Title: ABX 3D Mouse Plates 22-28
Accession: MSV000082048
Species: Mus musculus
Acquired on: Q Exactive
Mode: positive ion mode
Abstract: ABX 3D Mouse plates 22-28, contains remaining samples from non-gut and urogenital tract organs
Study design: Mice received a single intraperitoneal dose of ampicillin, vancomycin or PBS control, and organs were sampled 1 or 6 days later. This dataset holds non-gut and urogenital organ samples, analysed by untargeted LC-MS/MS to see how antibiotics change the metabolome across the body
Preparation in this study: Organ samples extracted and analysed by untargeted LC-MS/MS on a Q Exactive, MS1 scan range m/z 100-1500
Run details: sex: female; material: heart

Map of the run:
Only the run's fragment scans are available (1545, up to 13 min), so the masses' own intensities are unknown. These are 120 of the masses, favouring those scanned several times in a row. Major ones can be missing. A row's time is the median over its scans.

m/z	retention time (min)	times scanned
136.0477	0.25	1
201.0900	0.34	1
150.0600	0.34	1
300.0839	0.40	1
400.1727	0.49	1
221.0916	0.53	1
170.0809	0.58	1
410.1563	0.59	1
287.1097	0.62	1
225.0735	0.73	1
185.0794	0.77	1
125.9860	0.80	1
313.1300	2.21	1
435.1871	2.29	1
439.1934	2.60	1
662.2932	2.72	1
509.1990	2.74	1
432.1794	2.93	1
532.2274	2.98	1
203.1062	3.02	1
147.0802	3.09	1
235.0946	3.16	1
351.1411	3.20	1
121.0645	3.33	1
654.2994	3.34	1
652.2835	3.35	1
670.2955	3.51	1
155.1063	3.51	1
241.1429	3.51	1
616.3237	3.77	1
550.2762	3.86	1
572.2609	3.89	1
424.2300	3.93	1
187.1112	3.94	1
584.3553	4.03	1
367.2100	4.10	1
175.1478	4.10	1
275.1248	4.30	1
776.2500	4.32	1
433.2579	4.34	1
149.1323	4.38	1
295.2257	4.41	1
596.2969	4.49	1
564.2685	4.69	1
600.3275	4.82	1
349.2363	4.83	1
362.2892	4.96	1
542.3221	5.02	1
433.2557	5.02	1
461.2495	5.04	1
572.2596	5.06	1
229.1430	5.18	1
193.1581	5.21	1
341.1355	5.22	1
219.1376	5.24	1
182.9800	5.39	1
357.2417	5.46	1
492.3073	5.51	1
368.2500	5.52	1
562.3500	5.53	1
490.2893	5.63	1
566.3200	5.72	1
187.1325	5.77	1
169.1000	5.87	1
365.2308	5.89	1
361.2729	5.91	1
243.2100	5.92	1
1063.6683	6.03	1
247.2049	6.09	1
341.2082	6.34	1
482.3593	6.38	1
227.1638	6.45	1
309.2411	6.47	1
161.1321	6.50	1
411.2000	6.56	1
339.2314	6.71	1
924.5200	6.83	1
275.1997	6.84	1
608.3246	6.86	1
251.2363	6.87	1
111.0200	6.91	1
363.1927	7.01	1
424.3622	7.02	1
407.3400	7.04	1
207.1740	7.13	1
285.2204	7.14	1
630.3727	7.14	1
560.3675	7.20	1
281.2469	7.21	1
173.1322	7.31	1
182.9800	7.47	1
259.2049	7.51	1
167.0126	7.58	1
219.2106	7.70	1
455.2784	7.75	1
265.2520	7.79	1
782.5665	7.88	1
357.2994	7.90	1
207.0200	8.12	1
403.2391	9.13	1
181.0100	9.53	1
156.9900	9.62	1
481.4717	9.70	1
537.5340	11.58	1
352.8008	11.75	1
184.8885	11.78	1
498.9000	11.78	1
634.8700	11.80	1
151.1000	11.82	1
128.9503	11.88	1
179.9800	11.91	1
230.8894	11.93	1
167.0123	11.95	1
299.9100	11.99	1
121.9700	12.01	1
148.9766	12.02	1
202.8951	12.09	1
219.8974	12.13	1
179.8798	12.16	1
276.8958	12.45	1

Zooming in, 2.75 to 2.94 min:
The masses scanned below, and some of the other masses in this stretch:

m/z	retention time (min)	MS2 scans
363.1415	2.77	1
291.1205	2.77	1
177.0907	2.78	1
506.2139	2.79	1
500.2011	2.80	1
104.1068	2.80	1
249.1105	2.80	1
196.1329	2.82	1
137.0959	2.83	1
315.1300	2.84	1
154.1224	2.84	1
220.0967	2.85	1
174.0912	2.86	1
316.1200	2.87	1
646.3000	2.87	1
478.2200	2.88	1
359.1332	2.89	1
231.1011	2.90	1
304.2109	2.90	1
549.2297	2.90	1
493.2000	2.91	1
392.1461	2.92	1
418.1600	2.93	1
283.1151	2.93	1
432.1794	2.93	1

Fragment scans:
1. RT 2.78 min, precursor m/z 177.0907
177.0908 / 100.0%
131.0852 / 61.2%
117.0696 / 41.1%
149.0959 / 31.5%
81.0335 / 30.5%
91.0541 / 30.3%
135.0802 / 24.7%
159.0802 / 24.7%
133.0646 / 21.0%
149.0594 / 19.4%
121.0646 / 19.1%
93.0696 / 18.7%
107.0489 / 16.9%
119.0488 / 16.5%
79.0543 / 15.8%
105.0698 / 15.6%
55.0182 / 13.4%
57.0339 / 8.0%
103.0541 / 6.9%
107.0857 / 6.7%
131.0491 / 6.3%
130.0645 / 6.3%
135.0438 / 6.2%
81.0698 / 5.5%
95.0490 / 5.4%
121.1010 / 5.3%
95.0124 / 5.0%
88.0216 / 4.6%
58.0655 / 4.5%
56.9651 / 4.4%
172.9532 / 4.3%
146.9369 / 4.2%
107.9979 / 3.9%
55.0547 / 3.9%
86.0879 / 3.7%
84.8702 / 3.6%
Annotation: Ion C11H13O2+, likely [M+H]+ of C11H12O2; structure open. (p = 0.80).
Peak formulas, by exact mass: 177.0908 C11H13O2+ precursor | 159.0802 C11H11O+ (loss of H2O) | 149.0959 C10H13O+ (loss of CO) | 149.0594 C9H9O2+ (loss of C2H4) | 135.0802 C9H11O+ (loss of C2H2O) | 135.0438 C8H7O2+ (loss of C3H6) | 133.0646 C9H9O+ (loss of C2H4O) | 131.0852 C10H11+ (loss of CH2O2) | 131.0491 C9H7O+ (loss of C2H6O) | 121.1010 C9H13+ (loss of C2O2) | 121.0646 C8H9O+ (loss of C3H4O) | 119.0488 C8H7O+ (loss of C3H6O) | 117.0696 C9H9+ (loss of C2H4O2) | 107.0857 C8H11+ (loss of C3H2O2) | 107.0489 C7H7O+ (loss of C4H6O) | 105.0698 C8H9+ (loss of C3H4O2) | 103.0541 C8H7+ (loss of C3H6O2) | 95.0490 C6H7O+ (loss of C5H6O) | 95.0124 C5H3O2+ (loss of C6H10) | 93.0696 C7H9+ (loss of C4H4O2) | 91.0541 C7H7+ (loss of C4H6O2) | 81.0698 C6H9+ (loss of C5H4O2) | 81.0335 C5H5O+ (loss of C6H8O) | 79.0543 C6H7+ (loss of C5H6O2) | 57.0339 C3H5O+ | 55.0547 C4H7+ | 55.0182 C3H3O+

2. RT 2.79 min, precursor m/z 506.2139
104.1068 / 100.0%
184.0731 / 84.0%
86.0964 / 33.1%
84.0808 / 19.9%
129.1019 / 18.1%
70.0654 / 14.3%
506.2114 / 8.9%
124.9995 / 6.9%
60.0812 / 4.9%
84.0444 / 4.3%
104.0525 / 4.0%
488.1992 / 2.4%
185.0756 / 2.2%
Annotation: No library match. No confident formula. Low-mass fragments fit 129.1019 C6H13N2O+, 104.1068 C5H14NO+, 86.0964 C5H12N+, 84.0808 C5H10N+, 70.0654 C4H8N+. Commonly read as 104.1068 (choline), 84.0808 (lysine or pipecolate immonium), though other structures fit.

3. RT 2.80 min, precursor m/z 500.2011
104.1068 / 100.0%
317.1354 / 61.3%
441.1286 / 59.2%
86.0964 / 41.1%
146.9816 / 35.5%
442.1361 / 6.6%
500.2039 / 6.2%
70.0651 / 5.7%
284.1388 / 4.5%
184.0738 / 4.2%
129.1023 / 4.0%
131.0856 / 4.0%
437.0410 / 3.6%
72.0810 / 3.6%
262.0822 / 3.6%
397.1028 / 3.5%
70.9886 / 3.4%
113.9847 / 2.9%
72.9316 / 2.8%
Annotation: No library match. No confident formula. Losses from the precursor: C3H9N to 441.1286. Low-mass fragments fit 104.1068 C5H14NO+, 86.0964 C5H12N+, 70.0651 C4H8N+. Commonly read as 104.1068 (choline), though other structures fit.

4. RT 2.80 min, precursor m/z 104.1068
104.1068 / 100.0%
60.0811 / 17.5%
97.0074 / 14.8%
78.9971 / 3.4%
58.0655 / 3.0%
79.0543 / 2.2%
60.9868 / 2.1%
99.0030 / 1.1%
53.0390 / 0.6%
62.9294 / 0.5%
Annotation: [M]+ of C5H14NO: Choline, C[N+](C)(C)CCO.

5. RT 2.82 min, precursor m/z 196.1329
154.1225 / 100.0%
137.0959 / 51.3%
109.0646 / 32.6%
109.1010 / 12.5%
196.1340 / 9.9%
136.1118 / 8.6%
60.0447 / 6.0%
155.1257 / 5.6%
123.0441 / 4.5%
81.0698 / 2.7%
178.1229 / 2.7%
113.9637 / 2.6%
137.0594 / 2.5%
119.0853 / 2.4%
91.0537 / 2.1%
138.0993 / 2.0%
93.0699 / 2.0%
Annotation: Composition C11H18NO2+; not identified further. (p = 1.00).
Peak formulas, by exact mass: 196.1340 C11H18NO2+ precursor | 154.1225 C9H16NO+ (loss of C2H2O) | 137.0959 C9H13O+ (loss of C2H5NO) | 136.1118 C9H14N+ (loss of C2H4O2) | 123.0441 C7H7O2+ (loss of C4H11N) | 109.1010 C8H13+ (loss of C3H5NO2) | 109.0646 C7H9O+ (loss of C4H9NO) | 60.0447 C2H6NO+

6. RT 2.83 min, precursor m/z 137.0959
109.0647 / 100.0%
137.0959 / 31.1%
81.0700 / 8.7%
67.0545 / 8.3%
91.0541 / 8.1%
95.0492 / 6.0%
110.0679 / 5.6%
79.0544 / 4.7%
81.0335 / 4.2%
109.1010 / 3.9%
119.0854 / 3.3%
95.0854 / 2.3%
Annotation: Composition C9H13O+; not identified further. (p = 1.00).
Peak formulas, by exact mass: 137.0959 C9H13O+ precursor | 109.0647 C7H9O+ (loss of C2H4) | 95.0492 C6H7O+ (loss of C3H6) | 91.0541 C7H7+ (loss of C2H6O) | 81.0700 C6H9+ (loss of C3H4O) | 81.0335 C5H5O+ (loss of C4H8) | 79.0544 C6H7+ (loss of C3H6O) | 67.0545 C5H7+ (loss of C4H6O)

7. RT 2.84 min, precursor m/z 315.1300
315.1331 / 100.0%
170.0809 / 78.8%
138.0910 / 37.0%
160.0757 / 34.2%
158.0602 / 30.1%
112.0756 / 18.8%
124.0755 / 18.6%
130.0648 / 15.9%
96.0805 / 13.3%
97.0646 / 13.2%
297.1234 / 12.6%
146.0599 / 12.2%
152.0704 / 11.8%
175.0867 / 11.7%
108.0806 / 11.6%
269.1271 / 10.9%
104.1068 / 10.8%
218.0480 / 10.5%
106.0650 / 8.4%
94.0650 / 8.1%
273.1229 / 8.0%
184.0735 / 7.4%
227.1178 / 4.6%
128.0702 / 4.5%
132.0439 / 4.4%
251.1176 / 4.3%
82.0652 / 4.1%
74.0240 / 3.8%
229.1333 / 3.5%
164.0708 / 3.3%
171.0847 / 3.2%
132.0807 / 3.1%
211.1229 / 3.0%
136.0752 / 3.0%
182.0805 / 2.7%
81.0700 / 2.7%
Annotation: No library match. No confident formula. Low-mass fragments fit 170.0809 C8H12NO3+, 152.0704 C8H10NO2+, 138.0910 C8H12NO+, 130.0648 C9H8N+, 128.0702 C6H10NO2+, 124.0755 C7H10NO+, 112.0756 C6H10NO+, 108.0806 C7H10N+, 106.0650 C7H8N+, 104.1068 C5H14NO+, 97.0646 C6H9O+, 96.0805 C6H10N+, 94.0650 C6H8N+, 82.0652 C5H8N+. Commonly read as 130.0648 (indole methylene), though other structures fit.

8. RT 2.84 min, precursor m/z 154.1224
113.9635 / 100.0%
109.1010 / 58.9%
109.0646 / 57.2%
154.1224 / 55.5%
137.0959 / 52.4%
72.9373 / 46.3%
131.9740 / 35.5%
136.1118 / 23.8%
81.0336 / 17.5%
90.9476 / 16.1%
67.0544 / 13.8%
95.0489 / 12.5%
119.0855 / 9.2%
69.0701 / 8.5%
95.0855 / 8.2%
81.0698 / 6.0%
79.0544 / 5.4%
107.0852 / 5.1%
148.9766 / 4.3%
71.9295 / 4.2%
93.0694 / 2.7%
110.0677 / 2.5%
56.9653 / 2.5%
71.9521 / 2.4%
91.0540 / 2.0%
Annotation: Composition C9H16NO+; not identified further. (p = 0.99).
Peak formulas, by exact mass: 154.1224 C9H16NO+ precursor | 137.0959 C9H13O+ (loss of NH3) | 136.1118 C9H14N+ (loss of H2O) | 119.0855 C9H11+ (loss of H2O + NH3) | 109.1010 C8H13+ (loss of CH3NO) | 109.0646 C7H9O+ (loss of C2H7N) | 107.0852 C8H11+ (loss of CH5NO) | 95.0855 C7H11+ (loss of C2H5NO) | 95.0489 C6H7O+ (loss of C3H9N) | 81.0698 C6H9+ (loss of C3H7NO) | 81.0336 C5H5O+ (loss of C4H11N) | 79.0544 C6H7+ (loss of C3H9NO) | 69.0701 C5H9+ (loss of C4H7NO) | 67.0544 C5H7+ (loss of C4H9NO)

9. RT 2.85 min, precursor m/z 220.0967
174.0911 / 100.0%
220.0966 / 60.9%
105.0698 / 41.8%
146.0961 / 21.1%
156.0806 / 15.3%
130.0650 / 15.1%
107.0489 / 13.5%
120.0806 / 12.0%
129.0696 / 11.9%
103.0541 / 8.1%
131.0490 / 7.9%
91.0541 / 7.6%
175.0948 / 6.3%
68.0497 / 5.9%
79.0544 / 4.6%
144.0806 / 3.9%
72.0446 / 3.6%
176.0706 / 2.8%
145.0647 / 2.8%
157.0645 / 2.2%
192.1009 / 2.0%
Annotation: Composition C12H14NO3+; not identified further. (p = 0.99). Likely class: Carboxylic acids and derivatives.
Peak formulas, by exact mass: 220.0966 C12H14NO3+ precursor | 174.0911 C11H12NO+ (loss of CH2O2) | 156.0806 C11H10N+ (loss of CH2O2 + H2O) | 146.0961 C10H12N+ (loss of C2H2O3) | 131.0490 C9H7O+ (loss of C3H7NO2) | 130.0650 C9H8N+ (loss of C3H6O3) | 129.0696 C10H9+ (loss of C2H5NO3) | 120.0806 C8H10N+ | 107.0489 C7H7O+ | 105.0698 C8H9+ | 103.0541 C8H7+ | 91.0541 C7H7+ | 79.0544 C6H7+ | 68.0497 C4H6N+

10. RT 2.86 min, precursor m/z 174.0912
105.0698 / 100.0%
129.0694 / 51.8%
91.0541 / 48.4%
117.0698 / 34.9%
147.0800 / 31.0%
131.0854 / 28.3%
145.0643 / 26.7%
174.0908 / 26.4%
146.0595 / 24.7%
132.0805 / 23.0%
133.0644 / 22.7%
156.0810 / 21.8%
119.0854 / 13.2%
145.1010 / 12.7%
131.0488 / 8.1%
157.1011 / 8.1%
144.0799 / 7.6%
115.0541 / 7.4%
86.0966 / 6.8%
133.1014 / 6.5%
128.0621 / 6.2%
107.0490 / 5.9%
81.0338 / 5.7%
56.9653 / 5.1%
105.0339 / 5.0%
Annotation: Composition C11H12NO+; not identified further. May be an in-source fragment. (p = 0.95).
Peak formulas, by exact mass: 174.0908 C11H12NO+ precursor | 156.0810 C11H10N+ (loss of H2O) | 147.0800 C10H11O+ (loss of HCN) | 146.0595 C9H8NO+ (loss of C2H4) | 145.0643 C10H9O+ (loss of CH3N) | 144.0799 C10H10N+ (loss of CH2O) | 133.0644 C9H9O+ (loss of C2H3N) | 132.0805 C9H10N+ (loss of C2H2O) | 131.0854 C10H11+ (loss of HNCO) | 131.0488 C9H7O+ (loss of C2H5N) | 129.0694 C10H9+ (loss of CH3NO) | 119.0854 C9H11+ (loss of C2HNO) | 117.0698 C9H9+ (loss of C2H3NO) | 115.0541 C9H7+ (loss of C2H5NO) | 107.0490 C7H7O+ (loss of C4H5N) | 105.0698 C8H9+ (loss of C3H3NO) | 105.0339 C7H5O+ (loss of C4H7N) | 91.0541 C7H7+ (loss of C4H5NO) | 81.0338 C5H5O+ (loss of C6H7N)

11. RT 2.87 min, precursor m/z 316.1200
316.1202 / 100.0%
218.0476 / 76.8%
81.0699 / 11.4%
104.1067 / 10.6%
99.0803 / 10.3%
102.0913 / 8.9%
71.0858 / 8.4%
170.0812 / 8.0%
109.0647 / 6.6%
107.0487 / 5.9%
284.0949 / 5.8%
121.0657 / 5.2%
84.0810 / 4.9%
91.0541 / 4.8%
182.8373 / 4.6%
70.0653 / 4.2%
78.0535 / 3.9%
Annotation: Ion C17H19ClN3O+, likely [M+H]+ of C17H18ClN3O; structure open. A better scan would help confirm this. (p = 0.76).
Peak formulas, by exact mass: 316.1202 C17H19ClN3O+ precursor | 284.0949 C16H15ClN3+ (loss of CH4O) | 218.0476 C11H9ClN3+ (loss of C6H10O) | 109.0647 C7H9O+ | 107.0487 C7H7O+ | 104.1067 C5H14NO+ | 102.0913 C5H12NO+ | 99.0803 C6H11O+ | 91.0541 C7H7+ | 84.0810 C5H10N+ | 81.0699 C6H9+ | 71.0858 C5H11+ | 70.0653 C4H8N+

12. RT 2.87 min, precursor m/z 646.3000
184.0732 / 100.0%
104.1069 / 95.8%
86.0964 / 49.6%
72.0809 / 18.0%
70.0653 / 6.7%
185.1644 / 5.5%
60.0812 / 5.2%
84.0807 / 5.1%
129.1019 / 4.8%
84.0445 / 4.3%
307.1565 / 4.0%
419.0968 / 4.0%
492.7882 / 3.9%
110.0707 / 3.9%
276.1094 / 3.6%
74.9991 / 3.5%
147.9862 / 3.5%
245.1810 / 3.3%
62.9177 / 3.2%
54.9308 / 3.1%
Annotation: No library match. No confident formula. Low-mass fragments fit 104.1069 C5H14NO+, 86.0964 C5H12N+, 84.0807 C5H10N+, 72.0809 C4H10N+, 70.0653 C4H8N+, 60.0812 C3H10N+. Commonly read as 104.1069 (choline), though other structures fit.

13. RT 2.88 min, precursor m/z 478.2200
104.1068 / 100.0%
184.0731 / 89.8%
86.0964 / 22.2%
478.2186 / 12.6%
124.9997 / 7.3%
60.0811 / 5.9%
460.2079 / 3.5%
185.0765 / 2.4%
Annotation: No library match. Tentative formulas, best first: C21H37NO9P+, score 0.69. If right, neutral C21H36NO9P, [M+H]+. Under C21H37NO9P+: assigned ions: 184.0731 C5H15NO4P+, 124.9997 C2H6O4P+, 104.1068 C5H14NO+, 86.0964 C5H12N+, 60.0811 C3H10N+.

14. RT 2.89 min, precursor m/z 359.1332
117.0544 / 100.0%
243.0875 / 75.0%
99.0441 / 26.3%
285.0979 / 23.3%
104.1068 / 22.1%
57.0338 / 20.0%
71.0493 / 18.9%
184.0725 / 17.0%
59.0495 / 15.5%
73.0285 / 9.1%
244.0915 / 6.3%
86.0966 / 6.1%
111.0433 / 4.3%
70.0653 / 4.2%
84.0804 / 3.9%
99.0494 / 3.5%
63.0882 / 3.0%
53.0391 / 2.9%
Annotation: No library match. No confident formula. Low-mass fragments fit 117.0544 C5H9O3+, 104.1068 C5H14NO+, 99.0441 C5H7O2+, 86.0966 C5H12N+, 73.0285 C3H5O2+, 71.0493 C4H7O+, 59.0495 C3H7O+, 57.0338 C3H5O+. Commonly read as 104.1068 (choline), though other structures fit.

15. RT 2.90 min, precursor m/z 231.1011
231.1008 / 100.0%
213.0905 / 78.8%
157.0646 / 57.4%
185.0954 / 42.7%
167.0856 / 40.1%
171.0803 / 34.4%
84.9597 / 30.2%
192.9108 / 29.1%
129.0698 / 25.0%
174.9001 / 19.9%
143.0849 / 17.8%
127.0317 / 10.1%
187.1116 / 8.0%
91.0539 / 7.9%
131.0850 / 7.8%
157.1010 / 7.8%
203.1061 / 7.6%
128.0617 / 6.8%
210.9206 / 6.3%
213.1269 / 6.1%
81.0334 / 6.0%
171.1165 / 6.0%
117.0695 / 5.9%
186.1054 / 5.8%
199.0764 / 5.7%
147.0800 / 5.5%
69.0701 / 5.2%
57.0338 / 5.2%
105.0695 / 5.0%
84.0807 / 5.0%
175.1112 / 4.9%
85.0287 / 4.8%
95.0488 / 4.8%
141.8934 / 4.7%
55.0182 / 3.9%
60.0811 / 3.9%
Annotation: Composition C14H15O3+; not identified further. (p = 0.99).
Peak formulas, by exact mass: 231.1008 C14H15O3+ precursor | 213.0905 C14H13O2+ (loss of H2O) | 203.1061 C13H15O2+ (loss of CO) | 187.1116 C13H15O+ (loss of CO2) | 185.0954 C13H13O+ (loss of CH2O2) | 175.1112 C12H15O+ (loss of C2O2) | 171.0803 C12H11O+ (loss of C2H4O2) | 167.0856 C13H11+ (loss of CH2O2 + H2O) | 157.1010 C12H13+ (loss of C2H2O3) | 157.0646 C11H9O+ (loss of C3H6O2) | 147.0800 C10H11O+ (loss of C4H4O2) | 143.0849 C11H11+ (loss of C3H4O3) | 131.0850 C10H11+ | 129.0698 C10H9+ | 117.0695 C9H9+ | 105.0695 C8H9+ | 95.0488 C6H7O+ | 91.0539 C7H7+ | 85.0287 C4H5O2+ | 81.0334 C5H5O+ | 69.0701 C5H9+ | 57.0338 C3H5O+ | 55.0182 C3H3O+

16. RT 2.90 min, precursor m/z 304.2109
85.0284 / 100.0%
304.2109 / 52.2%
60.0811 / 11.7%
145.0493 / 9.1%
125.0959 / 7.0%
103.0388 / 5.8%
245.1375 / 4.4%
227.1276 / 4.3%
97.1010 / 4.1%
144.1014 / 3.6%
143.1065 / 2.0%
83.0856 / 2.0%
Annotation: [M+H]+ of CAR 8:0;O, C15H29NO5 (rule-based lipid annotation).
Peak formulas, by exact mass: 304.2109 C15H30NO5+ precursor | 245.1375 C12H21O5+ (loss of C3H9N) | 227.1276 C12H19O4+ | 145.0493 C6H9O4+ | 125.0959 C8H13O+ | 103.0388 C4H7O3+ | 97.1010 C7H13+ | 85.0284 C4H5O2+ | 60.0811 C3H10N+

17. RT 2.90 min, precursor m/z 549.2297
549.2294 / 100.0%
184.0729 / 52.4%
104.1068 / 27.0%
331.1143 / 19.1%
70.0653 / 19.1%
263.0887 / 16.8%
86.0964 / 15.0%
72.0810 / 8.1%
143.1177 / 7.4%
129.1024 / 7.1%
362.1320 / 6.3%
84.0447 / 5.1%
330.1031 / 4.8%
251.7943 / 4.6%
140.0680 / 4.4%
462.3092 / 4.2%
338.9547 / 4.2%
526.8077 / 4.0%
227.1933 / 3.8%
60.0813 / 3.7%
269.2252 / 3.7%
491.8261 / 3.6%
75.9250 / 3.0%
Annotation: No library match. No confident formula. Low-mass fragments fit 143.1177 C7H15N2O+, 129.1024 C6H13N2O+, 104.1068 C5H14NO+, 86.0964 C5H12N+, 84.0447 C4H6NO+, 72.0810 C4H10N+, 70.0653 C4H8N+, 60.0813 C3H10N+. Commonly read as 104.1068 (choline), 70.0653 (proline immonium), though other structures fit.

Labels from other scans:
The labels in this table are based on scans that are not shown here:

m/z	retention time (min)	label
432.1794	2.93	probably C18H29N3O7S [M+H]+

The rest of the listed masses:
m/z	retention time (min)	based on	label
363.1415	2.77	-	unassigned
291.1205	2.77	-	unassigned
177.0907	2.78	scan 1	probably C11H12O2 [M+H]+
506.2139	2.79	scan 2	unassigned
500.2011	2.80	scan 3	unassigned
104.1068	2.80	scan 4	likely Choline, C5H14NO [M]+
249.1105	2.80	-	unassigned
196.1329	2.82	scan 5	C11H18NO2+
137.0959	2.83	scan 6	C9H13O+
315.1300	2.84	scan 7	unassigned
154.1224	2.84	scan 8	C9H16NO+
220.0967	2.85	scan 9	C12H14NO3+
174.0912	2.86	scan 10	probably C11H12NO+
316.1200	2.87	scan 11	probably C17H18ClN3O [M+H]+
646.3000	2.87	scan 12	unassigned
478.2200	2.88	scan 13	unassigned
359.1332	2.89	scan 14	unassigned
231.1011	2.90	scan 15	C14H15O3+
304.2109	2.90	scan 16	CAR 8:0;O, C15H29NO5 [M+H]+
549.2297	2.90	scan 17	unassigned
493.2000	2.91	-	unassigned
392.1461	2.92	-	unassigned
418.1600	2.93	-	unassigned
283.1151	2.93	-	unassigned